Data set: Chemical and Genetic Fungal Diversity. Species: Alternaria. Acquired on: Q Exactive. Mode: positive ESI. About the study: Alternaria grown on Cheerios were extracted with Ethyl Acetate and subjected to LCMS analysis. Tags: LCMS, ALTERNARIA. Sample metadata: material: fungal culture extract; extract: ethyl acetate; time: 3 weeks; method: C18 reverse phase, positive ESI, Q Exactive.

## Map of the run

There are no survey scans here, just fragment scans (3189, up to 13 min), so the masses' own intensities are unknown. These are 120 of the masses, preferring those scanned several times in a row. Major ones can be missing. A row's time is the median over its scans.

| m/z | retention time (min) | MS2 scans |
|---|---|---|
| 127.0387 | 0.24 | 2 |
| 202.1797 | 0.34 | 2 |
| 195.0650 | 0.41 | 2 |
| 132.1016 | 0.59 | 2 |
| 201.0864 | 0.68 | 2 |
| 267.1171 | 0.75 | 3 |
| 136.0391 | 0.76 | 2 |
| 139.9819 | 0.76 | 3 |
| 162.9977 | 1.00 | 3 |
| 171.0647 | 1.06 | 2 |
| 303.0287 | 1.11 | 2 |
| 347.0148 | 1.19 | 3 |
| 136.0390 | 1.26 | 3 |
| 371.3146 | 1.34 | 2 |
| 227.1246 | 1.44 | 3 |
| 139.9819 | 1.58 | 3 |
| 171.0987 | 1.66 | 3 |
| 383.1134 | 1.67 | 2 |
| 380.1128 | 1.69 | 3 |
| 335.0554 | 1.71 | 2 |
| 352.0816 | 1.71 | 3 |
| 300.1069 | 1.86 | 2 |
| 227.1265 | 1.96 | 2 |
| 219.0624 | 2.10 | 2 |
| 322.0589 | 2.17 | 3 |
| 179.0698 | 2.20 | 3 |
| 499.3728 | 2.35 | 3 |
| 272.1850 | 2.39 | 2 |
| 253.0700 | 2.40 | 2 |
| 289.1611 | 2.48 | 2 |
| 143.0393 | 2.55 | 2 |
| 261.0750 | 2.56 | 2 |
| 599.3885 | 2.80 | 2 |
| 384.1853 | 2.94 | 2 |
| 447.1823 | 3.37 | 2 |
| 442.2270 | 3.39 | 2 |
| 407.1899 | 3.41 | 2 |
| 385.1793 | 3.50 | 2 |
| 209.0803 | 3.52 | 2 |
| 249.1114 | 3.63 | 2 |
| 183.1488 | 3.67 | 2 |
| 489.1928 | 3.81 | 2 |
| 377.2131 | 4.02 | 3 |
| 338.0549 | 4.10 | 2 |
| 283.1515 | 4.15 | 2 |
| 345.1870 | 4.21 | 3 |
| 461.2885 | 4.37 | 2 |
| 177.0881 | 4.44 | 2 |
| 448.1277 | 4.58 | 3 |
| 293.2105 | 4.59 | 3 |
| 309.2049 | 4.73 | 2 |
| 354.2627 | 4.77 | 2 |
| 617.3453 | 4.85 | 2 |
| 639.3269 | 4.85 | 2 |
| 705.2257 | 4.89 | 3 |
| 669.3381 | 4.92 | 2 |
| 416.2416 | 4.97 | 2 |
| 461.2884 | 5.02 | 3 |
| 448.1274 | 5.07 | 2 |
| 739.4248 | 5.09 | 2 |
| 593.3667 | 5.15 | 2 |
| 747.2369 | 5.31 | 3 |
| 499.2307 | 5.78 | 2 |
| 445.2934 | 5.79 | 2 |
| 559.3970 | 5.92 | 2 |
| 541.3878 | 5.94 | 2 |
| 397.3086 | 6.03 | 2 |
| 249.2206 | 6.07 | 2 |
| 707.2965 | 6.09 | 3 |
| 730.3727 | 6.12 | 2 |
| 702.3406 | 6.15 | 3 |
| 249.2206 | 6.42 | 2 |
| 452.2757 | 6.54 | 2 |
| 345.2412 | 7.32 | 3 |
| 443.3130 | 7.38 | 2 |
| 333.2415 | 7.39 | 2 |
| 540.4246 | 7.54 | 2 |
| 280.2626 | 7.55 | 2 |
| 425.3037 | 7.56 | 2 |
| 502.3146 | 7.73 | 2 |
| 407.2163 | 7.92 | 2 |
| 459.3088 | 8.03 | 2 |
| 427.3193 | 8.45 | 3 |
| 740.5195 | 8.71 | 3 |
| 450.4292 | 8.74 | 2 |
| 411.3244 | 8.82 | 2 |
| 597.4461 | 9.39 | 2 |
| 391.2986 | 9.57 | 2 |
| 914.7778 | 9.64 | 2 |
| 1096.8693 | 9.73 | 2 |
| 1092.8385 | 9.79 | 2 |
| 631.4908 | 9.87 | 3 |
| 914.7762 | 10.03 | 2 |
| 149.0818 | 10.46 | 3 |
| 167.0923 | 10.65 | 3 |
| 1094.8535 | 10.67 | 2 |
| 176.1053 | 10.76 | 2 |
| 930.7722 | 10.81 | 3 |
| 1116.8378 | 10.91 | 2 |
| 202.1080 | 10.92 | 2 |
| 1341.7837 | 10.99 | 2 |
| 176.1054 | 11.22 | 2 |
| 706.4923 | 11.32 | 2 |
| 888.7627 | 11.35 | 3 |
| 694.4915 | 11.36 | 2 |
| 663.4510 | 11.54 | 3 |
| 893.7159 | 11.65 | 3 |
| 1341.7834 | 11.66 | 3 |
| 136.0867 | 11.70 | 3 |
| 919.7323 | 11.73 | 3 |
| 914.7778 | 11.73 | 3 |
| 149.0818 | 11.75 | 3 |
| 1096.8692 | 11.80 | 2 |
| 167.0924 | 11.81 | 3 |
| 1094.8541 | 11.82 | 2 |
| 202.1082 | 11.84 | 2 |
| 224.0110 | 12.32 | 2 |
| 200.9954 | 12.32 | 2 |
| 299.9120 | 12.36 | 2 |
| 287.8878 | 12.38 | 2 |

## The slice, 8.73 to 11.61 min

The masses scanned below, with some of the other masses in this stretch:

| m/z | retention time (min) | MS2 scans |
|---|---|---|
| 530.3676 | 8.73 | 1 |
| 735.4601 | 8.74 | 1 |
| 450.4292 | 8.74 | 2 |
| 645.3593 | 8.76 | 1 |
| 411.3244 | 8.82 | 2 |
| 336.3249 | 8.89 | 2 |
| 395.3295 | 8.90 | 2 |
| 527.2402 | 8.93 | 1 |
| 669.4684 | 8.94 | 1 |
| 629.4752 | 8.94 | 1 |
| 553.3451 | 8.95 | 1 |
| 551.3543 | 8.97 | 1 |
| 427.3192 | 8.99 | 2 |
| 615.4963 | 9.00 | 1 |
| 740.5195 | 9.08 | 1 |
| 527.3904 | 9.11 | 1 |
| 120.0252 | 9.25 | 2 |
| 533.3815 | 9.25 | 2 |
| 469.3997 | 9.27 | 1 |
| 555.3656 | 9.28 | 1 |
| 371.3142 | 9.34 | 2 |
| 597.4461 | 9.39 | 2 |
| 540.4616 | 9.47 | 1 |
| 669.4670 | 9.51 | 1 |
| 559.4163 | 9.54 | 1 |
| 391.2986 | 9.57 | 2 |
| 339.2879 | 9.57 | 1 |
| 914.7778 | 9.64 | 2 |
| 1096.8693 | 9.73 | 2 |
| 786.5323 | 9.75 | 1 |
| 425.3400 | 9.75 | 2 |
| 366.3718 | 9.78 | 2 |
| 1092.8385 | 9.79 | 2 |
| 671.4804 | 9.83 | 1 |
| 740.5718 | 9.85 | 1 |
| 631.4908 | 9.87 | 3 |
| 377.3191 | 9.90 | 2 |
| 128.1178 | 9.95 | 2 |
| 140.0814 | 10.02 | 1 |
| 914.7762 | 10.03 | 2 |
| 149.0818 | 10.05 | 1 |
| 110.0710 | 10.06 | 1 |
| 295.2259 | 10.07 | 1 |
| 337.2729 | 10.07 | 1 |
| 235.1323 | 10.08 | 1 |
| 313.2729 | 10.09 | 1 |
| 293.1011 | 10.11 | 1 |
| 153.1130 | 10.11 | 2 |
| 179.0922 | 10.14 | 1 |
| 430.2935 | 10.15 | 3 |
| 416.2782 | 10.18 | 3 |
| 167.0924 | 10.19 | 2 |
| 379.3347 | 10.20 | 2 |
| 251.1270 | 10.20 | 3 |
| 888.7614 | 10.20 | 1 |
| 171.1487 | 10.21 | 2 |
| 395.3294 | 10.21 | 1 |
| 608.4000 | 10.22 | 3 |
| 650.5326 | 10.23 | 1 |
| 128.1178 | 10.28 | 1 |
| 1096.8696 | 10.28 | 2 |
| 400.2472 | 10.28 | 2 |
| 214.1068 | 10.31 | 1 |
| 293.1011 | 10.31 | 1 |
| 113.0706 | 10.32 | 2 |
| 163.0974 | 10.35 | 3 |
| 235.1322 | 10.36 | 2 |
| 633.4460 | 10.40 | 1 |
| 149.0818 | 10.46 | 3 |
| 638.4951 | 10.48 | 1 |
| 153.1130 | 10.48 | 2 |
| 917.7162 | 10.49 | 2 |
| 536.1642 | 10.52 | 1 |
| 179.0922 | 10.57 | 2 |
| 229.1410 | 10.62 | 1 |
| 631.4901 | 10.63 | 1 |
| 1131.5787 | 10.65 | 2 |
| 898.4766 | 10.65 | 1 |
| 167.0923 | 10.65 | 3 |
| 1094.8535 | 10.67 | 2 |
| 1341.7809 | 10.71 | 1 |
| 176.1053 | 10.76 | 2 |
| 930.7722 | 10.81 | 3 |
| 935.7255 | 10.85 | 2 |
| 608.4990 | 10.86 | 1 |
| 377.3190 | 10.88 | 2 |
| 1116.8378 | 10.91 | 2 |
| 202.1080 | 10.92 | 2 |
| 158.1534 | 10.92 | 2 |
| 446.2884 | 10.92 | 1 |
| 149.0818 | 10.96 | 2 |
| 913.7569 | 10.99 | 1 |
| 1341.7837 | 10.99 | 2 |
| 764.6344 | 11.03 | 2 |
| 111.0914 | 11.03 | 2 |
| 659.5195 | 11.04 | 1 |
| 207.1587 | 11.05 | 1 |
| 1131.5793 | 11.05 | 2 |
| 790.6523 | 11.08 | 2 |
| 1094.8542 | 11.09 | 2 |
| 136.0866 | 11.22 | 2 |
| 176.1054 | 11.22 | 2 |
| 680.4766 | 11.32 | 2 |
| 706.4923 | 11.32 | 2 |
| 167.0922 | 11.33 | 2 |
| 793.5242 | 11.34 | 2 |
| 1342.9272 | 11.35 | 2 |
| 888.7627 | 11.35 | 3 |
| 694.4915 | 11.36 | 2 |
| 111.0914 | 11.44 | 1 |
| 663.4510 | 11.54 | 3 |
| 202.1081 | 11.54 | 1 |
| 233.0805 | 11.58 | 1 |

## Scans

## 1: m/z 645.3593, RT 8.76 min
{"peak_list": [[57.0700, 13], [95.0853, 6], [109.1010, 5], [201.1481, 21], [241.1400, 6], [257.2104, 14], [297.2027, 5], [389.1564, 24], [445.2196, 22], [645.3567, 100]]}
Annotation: Likely formula C34H54O10 ([M+Na]+, ion C34H54NaO10+).

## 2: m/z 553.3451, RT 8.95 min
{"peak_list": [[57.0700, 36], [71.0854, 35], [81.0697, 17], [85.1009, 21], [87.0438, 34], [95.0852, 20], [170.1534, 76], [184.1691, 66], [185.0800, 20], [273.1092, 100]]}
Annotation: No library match. No confident formula. By mass alone: 170.1534 C10H20NO+, 87.0438 C4H7O2+, 85.1009 C6H13+, 71.0854 C5H11+, 57.0700 C4H9+.

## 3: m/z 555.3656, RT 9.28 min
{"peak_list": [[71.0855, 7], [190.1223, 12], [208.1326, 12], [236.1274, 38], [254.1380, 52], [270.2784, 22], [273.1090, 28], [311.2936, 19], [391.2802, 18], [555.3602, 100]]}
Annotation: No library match. No confident formula. By mass alone: 71.0855 C5H11+.

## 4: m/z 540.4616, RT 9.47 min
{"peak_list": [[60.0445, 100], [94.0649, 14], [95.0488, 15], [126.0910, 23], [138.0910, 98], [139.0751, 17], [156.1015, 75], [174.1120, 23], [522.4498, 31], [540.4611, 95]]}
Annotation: Tentative composition C32H62NO5+. This scan alone may not settle the call.

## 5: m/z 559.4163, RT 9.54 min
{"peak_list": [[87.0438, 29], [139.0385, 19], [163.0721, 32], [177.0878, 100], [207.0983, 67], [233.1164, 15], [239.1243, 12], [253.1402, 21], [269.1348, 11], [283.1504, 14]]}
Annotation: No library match. Candidate ion formulas, none certain: C29H60NaO8+, score 0.12. By mass alone: 139.0385 C7H7O3+, 87.0438 C4H7O2+.

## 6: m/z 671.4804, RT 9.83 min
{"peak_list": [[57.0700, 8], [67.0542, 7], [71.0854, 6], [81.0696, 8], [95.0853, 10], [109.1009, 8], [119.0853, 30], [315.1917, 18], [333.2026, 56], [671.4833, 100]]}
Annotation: Tentative composition C39H68NaO7+.

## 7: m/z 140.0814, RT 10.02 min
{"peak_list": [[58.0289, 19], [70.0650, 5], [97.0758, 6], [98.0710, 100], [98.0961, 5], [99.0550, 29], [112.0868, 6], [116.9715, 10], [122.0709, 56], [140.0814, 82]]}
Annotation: Ion formula C6H10N3O+; adduct and structure open.

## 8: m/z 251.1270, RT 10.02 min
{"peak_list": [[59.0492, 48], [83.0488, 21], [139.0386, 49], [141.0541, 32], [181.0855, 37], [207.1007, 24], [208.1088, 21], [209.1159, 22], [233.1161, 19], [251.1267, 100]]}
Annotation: Ion formula C14H19O4+; adduct and structure open.
Ranked candidates:
  Phomapyrone G, COc1cc(C(C)=CC2(C)OC2C)oc(=O)c1C as [M+H]+, p=0.07
  COc1cc(=O)oc(C(C)=CC2(C)OC2C)c1C as [M+H]+ (in silico), p=0.05
  COc1cc(C(C)(O)C=C(C)C(C)O)oc(=O)c1C as [M+H-H2O]+, p=0.05
  not listed, p=0.83

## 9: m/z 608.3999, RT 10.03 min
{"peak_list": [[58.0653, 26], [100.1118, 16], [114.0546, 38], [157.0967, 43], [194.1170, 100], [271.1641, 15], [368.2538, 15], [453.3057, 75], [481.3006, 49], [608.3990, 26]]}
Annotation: Likely formula C31H53N5O7 ([M+H]+, ion C31H54N5O7+). Likely class: Peptidomimetics.
Ranked candidates for C31H53N5O7 [M+H]+:
  CCC(C)C1NC(=O)C2CCCN2C(=O)C(C(C)CC)OC(=O)CCNC(=O)C(C)N(C)C(=O)C(C(C)CC)N(C)C1=O, p=0.07
  CCC(C)C1N=C(O)C2CCCN2C(=O)C(CC(C)C)OC(=O)CCN=C(O)C(C)N(C)C(=O)C(C(C)CC)N(C)C1=O, p=0.06
  not listed, p=0.87

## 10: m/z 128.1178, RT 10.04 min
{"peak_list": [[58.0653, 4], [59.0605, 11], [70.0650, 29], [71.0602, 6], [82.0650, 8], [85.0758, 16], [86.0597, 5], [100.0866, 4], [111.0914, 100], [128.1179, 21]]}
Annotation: Assigned ions: 111.0914 C6H11N2+, 85.0758 C4H9N2+, 82.0650 C5H8N+, 71.0602 C3H7N2+, 70.0650 C4H8N+, 59.0605 C2H7N2+. Ion formula C6H14N3+; adduct and structure open.
Ranked candidates for C6H13N3 [M+H]+:
  2-(2-methyl-4,5-dihydroimidazol-1-yl)ethanamine, CC1=NCCN1CCN, p=0.10
  not listed, p=0.90

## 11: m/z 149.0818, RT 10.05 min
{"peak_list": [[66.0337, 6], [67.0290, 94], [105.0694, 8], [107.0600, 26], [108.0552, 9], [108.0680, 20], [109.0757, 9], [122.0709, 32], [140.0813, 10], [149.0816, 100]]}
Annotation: Assigned product ions: 122.0709 C6H8N3+, 109.0757 C6H9N2+, 108.0552 C5H6N3+, 107.0600 C6H7N2+, 67.0290 C3H3N2+, 66.0337 C4H4N+. Ion formula C7H9N4+; adduct and structure open.

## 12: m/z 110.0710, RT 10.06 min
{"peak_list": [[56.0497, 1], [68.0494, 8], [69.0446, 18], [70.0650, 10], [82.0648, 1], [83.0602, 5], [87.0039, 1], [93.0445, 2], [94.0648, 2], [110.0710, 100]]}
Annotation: Fragment formulas: 83.0602 C4H7N2+, 70.0650 C4H8N+, 69.0446 C3H5N2+, 68.0494 C4H6N+. Ion formula C5H8N3+; adduct and structure open.

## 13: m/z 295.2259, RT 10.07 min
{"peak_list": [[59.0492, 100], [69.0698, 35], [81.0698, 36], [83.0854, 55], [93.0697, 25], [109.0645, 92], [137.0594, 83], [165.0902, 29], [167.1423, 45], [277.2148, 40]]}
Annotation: Ion formula C18H31O3+; adduct and structure open.

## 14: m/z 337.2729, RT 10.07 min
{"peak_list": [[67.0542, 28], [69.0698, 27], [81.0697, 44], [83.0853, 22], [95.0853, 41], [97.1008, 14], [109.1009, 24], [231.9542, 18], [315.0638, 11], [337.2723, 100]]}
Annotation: Assigned ions: 109.1009 C8H13+, 95.0853 C7H11+, 83.0853 C6H11+, 81.0697 C6H9+, 69.0698 C5H9+, 67.0542 C5H7+. Ion formula C21H37O3+; adduct and structure open. May be an in-source fragment.

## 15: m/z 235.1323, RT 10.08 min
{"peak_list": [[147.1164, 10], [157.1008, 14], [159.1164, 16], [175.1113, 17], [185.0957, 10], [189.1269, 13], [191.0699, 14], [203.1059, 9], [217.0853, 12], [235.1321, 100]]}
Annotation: Ion formula C14H19O3+; adduct and structure open. Likely class: Pyrans.

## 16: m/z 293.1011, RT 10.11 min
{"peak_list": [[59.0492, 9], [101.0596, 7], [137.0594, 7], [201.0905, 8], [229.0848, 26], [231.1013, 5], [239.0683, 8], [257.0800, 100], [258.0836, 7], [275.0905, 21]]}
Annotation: Assigned ions: 275.0905 C15H15O5+, 257.0800 C15H13O4+, 231.1013 C14H15O3+, 229.0848 C14H13O3+, 201.0905 C13H13O2+. C15H16O6, [M+H]+: Altenuene or an isomer (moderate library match). COc1cc(O)c2c(c1)C1=CC(O)C(O)CC1(C)OC2=O. Compound class: Organoheterocyclic compounds > Benzopyrans.

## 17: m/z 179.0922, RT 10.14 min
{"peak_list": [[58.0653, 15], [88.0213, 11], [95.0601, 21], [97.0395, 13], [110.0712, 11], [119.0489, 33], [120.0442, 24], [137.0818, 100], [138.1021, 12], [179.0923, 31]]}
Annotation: Fragments: 137.0818 C6H9N4+, 120.0442 C7H6NO+, 95.0601 C5H7N2+. Tentative composition C8H11N4O+.

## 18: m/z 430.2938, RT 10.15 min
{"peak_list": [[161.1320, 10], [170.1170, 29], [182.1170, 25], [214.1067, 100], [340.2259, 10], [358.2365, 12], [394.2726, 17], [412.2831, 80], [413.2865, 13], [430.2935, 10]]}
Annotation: Losses: H2O (water) to 412.2831. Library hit: CCC(C)c1c(O)c(C(=O)C2C3C(C)CC(C)CC3C=CC2C2(C)OC2C)c(O)n1C; C26H39NO4; [M+H]+.

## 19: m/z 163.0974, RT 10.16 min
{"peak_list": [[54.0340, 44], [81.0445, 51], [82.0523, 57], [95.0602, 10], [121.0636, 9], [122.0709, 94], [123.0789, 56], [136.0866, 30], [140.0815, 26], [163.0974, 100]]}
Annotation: Fragment formulas: 122.0709 C6H8N3+, 81.0445 C4H5N2+, 54.0340 C3H4N+. Ion formula C8H11N4+; adduct and structure open.

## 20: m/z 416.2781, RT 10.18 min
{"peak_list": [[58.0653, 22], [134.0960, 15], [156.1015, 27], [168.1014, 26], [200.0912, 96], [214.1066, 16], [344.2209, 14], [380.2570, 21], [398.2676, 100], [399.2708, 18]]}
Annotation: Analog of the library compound (CCC(C)c1c(O)c(C(=O)C2C3C(C)CC(C)CC3C=CC2C2(C)OC2C)c(O)n1C); mass difference -14.0157, -CH2. 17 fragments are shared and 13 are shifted. That gives C25H37NO4 ([M+H]+). Reads as one CH2 fewer (demethylated form or lower homolog). Treat the relationship as a lead only.

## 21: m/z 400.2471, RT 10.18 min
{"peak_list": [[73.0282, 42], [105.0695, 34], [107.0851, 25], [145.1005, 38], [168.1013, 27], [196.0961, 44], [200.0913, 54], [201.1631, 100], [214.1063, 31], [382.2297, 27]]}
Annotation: Likely formula C24H33NO4 ([M+H]+, ion C24H34NO4+).
Ranked candidates for C24H33NO4 [M+H]+:
  CC=CC=CC1C=CC2CC(C)CCC2C1(C)C(=O)C1C(=O)NC(C(C)O)C1=O, p=0.17
  CC=CC=CC1C=CC2CC(C)CCC2C1(C)C(=O)C1=C(O)C(CO)N(C)C1=O (in silico), p=0.07
  not listed, p=0.76

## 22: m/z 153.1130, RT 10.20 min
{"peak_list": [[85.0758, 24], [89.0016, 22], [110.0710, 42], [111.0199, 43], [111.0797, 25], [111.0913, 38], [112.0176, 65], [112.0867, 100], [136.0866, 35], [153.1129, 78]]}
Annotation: Assigned product ions: 112.0867 C5H10N3+, 110.0710 C5H8N3+. Ion formula C7H13N4+; adduct and structure open.

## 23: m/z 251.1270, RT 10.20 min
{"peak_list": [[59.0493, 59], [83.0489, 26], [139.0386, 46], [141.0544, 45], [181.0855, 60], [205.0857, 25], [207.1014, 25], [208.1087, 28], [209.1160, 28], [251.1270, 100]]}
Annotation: Ion formula C14H19O4+; adduct and structure open.
Ranked candidates:
  Phomapyrone G, COc1cc(C(C)=CC2(C)OC2C)oc(=O)c1C as [M+H]+, p=0.07
  COc1cc(=O)oc(C(C)=CC2(C)OC2C)c1C as [M+H]+ (in silico), p=0.05
  COc1cc(C(C)(O)C=C(C)C(C)O)oc(=O)c1C as [M+H-H2O]+, p=0.05
  not listed, p=0.83

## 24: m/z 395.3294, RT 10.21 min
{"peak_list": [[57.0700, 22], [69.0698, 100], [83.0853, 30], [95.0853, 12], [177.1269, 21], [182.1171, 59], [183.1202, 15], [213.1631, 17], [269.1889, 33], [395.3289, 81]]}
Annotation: Ion formula C28H43O+; adduct and structure open. Likely class: Steroids and steroid derivatives.

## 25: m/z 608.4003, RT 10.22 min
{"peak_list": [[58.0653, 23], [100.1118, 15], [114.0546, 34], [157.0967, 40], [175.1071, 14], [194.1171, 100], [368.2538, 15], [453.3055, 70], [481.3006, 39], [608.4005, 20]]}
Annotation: Fragment formulas: 481.3006 C24H41N4O6+, 453.3055 C23H41N4O5+, 194.1171 C11H16NO2+, 157.0967 C7H13N2O2+. Likely formula C31H53N5O7 ([M+H]+, ion C31H54N5O7+). Likely class: Peptidomimetics.
Ranked candidates for C31H53N5O7 [M+H]+:
  CCC(C)C1NC(=O)C2CCCN2C(=O)C(C(C)CC)OC(=O)CCNC(=O)C(C)N(C)C(=O)C(C(C)CC)N(C)C1=O, p=0.07
  CCC(C)C1N=C(O)C2CCCN2C(=O)C(CC(C)C)OC(=O)CCN=C(O)C(C)N(C)C(=O)C(C(C)CC)N(C)C1=O, p=0.06
  not listed, p=0.87

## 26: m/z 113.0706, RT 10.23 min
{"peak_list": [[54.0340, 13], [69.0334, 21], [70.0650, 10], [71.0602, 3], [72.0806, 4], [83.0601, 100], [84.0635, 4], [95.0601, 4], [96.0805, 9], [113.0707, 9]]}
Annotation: Fragment formulas: 83.0601 C4H7N2+, 69.0334 C4H5O+, 54.0340 C3H4N+. Likely formula C5H8N2O ([M+H]+, ion C5H9N2O+).
Ranked candidates for C5H8N2O [M+H]+:
  2H-pyrimidin-1-ylmethanol, OCN1C=CC=NC1, p=0.28
  not listed, p=0.72

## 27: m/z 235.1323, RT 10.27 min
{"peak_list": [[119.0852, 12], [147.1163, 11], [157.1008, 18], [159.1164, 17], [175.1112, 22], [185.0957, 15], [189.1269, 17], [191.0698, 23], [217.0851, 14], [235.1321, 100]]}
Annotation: Assigned product ions: 191.0698 C11H11O3+, 189.1269 C13H17O+, 185.0957 C13H13O+, 175.1112 C12H15O+, 159.1164 C12H15+, 157.1008 C12H13+. Ion formula C14H19O3+; adduct and structure open. Likely class: Pyrans.

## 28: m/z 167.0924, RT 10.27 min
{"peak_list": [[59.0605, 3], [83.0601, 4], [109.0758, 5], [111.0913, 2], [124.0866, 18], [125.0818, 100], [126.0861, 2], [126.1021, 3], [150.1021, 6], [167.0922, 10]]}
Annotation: Peaks explained: 125.0818 C5H9N4+, 124.0866 C6H10N3+, 109.0758 C6H9N2+. Likely formula C7H10N4O ([M+H]+, ion C7H11N4O+). Likely class: Organonitrogen compounds.
Ranked candidates for C7H10N4O [M+H]+:
  CC(=O)Nc1nc(C)nc(C)n1 (in silico), p=0.06
  CC(=O)Nc1nnc(C)c(C)n1 (in silico), p=0.05
  N-[6-(methylamino)pyrimidin-4-yl]acetamide, CNc1cc(NC(C)=O)ncn1, p=0.04
  not listed, p=0.85

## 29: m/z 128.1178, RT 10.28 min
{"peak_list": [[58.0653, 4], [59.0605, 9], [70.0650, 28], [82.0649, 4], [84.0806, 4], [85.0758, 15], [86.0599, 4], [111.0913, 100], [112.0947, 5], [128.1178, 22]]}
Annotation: Ion formula C6H14N3+; adduct and structure open.
Ranked candidates for C6H13N3 [M+H]+:
  2-(2-methyl-4,5-dihydroimidazol-1-yl)ethanamine, CC1=NCCN1CCN, p=0.10
  not listed, p=0.90

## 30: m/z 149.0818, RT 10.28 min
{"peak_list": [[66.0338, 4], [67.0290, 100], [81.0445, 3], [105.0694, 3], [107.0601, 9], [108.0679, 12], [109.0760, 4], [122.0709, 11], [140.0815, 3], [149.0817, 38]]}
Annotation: Assigned product ions: 122.0709 C6H8N3+, 67.0290 C3H3N2+. Ion formula C7H9N4+; adduct and structure open.

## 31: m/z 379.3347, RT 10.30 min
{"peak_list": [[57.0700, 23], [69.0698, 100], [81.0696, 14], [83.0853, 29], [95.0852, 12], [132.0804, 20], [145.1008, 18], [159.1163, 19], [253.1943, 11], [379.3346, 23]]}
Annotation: Fragment formulas: 159.1163 C12H15+, 83.0853 C6H11+, 69.0698 C5H9+, 57.0700 C4H9+. Ion formula C28H43+; adduct and structure open. Likely class: Steroids and steroid derivatives.
Ranked candidates:
  Ergosterol, CC(C)C(C)C=CC(C)C1CCC2C3=CC=C4CC(O)CCC4(C)C3CCC21C as [M+H-H2O]+, p=0.26
  CC(C)C(C)C=CC(C)C1CCC2C3C(O)C=C4CC(O)CCC4(C)C3CCC12C as [M+H-2H2O]+, p=0.08
  CC1=C(C=CC2=CCCC3(C)C2CCC3C(C)C=CC(C)C(C)C)CC(O)CC1 as [M+H-H2O]+, p=0.04
  ergosta-7,22-diene-3beta,6beta-diol, CC(C)C(C)C=CC(C)C1CCC2C3=CC(O)C4CC(O)CCC4(C)C3CCC21C as [M+H-2H2O]+, p=0.03
  not listed, p=0.59

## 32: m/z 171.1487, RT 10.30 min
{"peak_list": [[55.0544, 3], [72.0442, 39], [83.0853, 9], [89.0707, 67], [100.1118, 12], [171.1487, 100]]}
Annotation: Likely formula C9H18N2O ([M+H]+, ion C9H19N2O+).
Ranked candidates for C9H18N2O [M+H]+:
  3-Cyclohexyl-1,1-dimethylurea, CN(C)C(=O)NC1CCCCC1, p=0.28
  not listed, p=0.72

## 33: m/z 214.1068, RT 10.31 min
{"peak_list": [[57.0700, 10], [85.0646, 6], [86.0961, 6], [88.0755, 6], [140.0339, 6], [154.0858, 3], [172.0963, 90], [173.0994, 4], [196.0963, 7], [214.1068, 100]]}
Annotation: Fragments: 196.0963 C10H14NO3+, 172.0963 C8H14NO3+, 85.0646 C5H9O+, 57.0700 C4H9+. Ion formula C10H16NO4+; adduct and structure open.

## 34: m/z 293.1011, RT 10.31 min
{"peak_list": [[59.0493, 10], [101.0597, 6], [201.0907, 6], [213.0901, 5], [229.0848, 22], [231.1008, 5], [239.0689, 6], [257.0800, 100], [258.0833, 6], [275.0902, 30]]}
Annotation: Peaks explained: 275.0902 C15H15O5+, 257.0800 C15H13O4+. Tentative: Altenuene (C15H16O6, [M+H]+), COc1cc(O)c2c(c1)C1=CC(O)C(O)CC1(C)OC2=O, or a close isomer. Compound class: Benzopyrans.

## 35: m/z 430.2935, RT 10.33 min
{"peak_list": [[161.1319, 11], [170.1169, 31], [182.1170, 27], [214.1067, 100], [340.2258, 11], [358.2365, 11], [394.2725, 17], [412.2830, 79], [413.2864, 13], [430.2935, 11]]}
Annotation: Level 2: C26H39NO4 | [M+H]+ | CCC(C)c1c(O)c(C(=O)C2C3C(C)CC(C)CC3C=CC2C2(C)OC2C)c(O)n1C

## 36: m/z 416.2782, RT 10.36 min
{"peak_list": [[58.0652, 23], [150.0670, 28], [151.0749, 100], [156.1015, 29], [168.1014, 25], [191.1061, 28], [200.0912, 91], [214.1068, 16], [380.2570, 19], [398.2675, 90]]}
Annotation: Likely formula C25H37NO4 ([M+H]+, ion C25H38NO4+).
Ranked candidates for C25H37NO4 [M+H]+:
  CC1CC(C)C2C(C=CC(C3(C)OC3C)C2C(=O)C2=C(O)C(C(C)C)N(C)C2=O)C1, p=0.36
  not listed, p=0.64

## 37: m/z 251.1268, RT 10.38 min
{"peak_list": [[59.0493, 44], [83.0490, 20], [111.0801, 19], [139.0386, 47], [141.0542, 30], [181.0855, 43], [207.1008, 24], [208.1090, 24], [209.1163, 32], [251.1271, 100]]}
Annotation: Ion formula C14H19O4+; adduct and structure open.
Ranked candidates:
  Phomapyrone G, COc1cc(C(C)=CC2(C)OC2C)oc(=O)c1C as [M+H]+, p=0.07
  COc1cc(=O)oc(C(C)=CC2(C)OC2C)c1C as [M+H]+ (in silico), p=0.05
  COc1cc(C(C)(O)C=C(C)C(C)O)oc(=O)c1C as [M+H-H2O]+, p=0.05
  not listed, p=0.83

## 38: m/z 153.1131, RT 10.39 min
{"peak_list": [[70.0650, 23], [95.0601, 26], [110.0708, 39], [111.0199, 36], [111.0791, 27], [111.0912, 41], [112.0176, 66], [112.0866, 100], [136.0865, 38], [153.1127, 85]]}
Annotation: Peaks explained: 112.0866 C5H10N3+, 111.0912 C6H11N2+, 110.0708 C5H8N3+. Ion formula C7H13N4+; adduct and structure open.

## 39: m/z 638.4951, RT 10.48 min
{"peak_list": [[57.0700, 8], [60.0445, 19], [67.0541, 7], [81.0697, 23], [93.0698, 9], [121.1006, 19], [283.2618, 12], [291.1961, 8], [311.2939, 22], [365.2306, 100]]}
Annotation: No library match. Candidate ion formulas, none certain: C37H68NO7+, score 0.18. By mass alone: 121.1006 C9H13+, 93.0698 C7H9+, 81.0697 C6H9+, 60.0445 C2H6NO+, 57.0700 C4H9+.

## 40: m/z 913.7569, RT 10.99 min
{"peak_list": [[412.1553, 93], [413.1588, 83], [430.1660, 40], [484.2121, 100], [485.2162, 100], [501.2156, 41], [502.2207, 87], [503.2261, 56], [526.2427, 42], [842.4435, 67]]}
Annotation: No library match. No confident formula.

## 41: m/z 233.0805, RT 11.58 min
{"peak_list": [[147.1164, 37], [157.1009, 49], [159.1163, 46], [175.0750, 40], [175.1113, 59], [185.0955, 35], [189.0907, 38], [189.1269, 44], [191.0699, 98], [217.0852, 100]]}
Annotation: Assigned product ions: 191.0699 C11H11O3+, 189.0907 C12H13O2+, 175.0750 C11H11O2+. Tentative composition C13H13O4+.

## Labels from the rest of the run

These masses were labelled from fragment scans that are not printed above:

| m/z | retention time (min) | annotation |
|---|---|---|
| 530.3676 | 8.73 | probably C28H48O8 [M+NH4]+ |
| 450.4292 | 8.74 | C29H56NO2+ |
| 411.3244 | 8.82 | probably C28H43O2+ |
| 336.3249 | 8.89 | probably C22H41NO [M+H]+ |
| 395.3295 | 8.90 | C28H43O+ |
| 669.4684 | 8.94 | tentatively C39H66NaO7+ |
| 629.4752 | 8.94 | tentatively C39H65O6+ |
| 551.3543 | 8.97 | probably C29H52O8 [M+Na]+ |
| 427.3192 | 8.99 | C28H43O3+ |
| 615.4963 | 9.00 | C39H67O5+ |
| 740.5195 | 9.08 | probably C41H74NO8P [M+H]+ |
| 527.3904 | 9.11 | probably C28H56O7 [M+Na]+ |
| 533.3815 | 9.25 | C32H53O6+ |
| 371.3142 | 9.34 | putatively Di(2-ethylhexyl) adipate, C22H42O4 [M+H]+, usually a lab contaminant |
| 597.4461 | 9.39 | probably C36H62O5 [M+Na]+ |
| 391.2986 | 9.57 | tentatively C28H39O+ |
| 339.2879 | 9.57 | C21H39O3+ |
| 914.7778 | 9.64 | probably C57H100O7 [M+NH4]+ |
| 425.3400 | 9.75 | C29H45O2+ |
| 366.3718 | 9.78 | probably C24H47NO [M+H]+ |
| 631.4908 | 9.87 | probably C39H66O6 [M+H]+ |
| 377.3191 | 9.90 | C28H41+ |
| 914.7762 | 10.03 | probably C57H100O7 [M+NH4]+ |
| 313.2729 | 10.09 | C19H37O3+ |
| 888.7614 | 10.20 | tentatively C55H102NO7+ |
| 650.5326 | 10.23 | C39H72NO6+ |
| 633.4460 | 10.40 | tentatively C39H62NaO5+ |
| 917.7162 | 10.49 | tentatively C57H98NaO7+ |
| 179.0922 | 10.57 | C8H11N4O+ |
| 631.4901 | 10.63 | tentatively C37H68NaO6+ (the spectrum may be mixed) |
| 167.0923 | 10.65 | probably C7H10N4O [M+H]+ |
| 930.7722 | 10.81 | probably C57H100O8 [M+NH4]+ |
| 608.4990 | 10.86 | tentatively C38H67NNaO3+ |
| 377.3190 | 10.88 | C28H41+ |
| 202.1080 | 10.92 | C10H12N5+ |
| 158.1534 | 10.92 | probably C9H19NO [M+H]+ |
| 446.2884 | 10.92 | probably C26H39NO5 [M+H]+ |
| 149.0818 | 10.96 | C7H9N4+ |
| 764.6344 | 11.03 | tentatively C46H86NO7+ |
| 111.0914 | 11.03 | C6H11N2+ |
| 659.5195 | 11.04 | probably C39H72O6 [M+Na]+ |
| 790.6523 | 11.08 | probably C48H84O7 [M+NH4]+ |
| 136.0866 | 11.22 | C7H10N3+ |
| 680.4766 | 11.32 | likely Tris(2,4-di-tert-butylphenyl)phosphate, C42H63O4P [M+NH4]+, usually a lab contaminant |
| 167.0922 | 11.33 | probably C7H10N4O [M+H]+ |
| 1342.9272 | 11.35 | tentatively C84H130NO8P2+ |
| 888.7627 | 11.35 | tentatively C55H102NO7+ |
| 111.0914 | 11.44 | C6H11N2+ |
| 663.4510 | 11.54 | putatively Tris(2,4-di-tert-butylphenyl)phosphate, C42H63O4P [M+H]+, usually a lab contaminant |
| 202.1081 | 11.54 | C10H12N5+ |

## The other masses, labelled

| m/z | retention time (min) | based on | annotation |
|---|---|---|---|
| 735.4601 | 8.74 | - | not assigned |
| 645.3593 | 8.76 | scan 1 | probably C34H54O10 [M+Na]+ |
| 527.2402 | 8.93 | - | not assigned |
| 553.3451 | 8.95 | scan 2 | not assigned |
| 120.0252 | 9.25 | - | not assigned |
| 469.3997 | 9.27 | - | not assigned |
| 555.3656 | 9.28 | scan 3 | not assigned |
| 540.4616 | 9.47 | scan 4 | tentatively C32H62NO5+ |
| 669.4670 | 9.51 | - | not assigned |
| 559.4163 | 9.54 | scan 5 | not assigned |
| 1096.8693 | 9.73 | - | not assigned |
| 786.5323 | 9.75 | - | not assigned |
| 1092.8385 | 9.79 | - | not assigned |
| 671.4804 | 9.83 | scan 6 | tentatively C39H68NaO7+ |
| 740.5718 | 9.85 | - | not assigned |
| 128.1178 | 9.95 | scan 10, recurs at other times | C6H14N3+ (perhaps background, or a peak's tail) |
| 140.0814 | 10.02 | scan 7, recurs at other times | C6H10N3O+ (perhaps background, or a peak's tail) |
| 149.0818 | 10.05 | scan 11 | C7H9N4+ |
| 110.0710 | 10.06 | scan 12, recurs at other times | C5H8N3+ (perhaps background, or a peak's tail) |
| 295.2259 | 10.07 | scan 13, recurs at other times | C18H31O3+ (perhaps background, or a peak's tail) |
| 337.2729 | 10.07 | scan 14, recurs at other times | C21H37O3+ (perhaps background, or a peak's tail) |
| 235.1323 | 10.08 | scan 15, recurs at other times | C14H19O3+ (perhaps background, or a peak's tail) |
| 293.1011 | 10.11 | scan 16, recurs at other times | tentatively Altenuene or an isomer, C15H16O6 [M+H]+ (perhaps background, or a peak's tail) |
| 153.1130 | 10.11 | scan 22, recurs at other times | C7H13N4+ (perhaps background, or a peak's tail) |
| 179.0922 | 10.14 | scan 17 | tentatively C8H11N4O+ |
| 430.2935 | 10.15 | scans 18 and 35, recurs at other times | putatively CCC(C)c1c(O)c(C(=O)C2C3C(C)CC(C)CC3C=CC2C2(C)OC2C)c(O)n1C, C26H39NO4 [M+H]+ (perhaps background, or a peak's tail) |
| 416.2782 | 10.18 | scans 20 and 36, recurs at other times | probably C25H37NO4 [M+H]+ (perhaps background, or a peak's tail) |
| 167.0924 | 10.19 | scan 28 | probably C7H10N4O [M+H]+ |
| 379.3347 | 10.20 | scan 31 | C28H43+ |
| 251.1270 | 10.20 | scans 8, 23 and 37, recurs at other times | C14H19O4+ (perhaps background, or a peak's tail) |
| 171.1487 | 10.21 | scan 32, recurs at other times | probably C9H18N2O [M+H]+ (perhaps background, or a peak's tail) |
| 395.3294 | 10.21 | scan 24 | C28H43O+ |
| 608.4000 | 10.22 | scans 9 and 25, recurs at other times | probably C31H53N5O7 [M+H]+ (perhaps background, or a peak's tail) |
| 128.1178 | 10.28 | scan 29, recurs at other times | C6H14N3+ (perhaps background, or a peak's tail) |
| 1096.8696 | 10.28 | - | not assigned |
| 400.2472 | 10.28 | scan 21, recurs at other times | probably C24H33NO4 [M+H]+ (perhaps background, or a peak's tail) |
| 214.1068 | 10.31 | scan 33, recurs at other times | C10H16NO4+ (perhaps background, or a peak's tail) |
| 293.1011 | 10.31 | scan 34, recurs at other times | tentatively Altenuene or an isomer, C15H16O6 [M+H]+ (perhaps background, or a peak's tail) |
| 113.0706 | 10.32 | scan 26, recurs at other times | probably C5H8N2O [M+H]+ (perhaps background, or a peak's tail) |
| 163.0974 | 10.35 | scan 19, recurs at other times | C8H11N4+ (perhaps background, or a peak's tail) |
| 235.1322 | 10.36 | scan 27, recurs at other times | C14H19O3+ (perhaps background, or a peak's tail) |
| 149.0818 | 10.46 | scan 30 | C7H9N4+ |
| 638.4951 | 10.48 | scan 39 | not assigned |
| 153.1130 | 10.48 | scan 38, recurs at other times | C7H13N4+ (perhaps background, or a peak's tail) |
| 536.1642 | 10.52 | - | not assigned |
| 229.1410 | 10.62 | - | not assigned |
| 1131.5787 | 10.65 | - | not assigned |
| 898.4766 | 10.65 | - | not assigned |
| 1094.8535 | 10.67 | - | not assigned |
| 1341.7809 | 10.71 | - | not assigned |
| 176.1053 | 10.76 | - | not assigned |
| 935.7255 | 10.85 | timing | probably [M+Na]+ of the molecule that gives 930.7722 (C57H100O8) |
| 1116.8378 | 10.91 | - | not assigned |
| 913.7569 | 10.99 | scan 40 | not assigned |
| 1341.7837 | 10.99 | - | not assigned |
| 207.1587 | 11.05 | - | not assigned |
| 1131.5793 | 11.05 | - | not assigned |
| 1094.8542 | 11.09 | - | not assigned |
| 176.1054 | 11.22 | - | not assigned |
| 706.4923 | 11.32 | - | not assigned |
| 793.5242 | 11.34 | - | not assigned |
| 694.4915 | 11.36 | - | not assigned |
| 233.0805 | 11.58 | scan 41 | tentatively C13H13O4+ |

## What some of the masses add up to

- At 10.81 min, 2 masses probably come from one molecule, C57H100O8: 930.7722 [M+NH4]+ and 935.7255 [M+Na]+.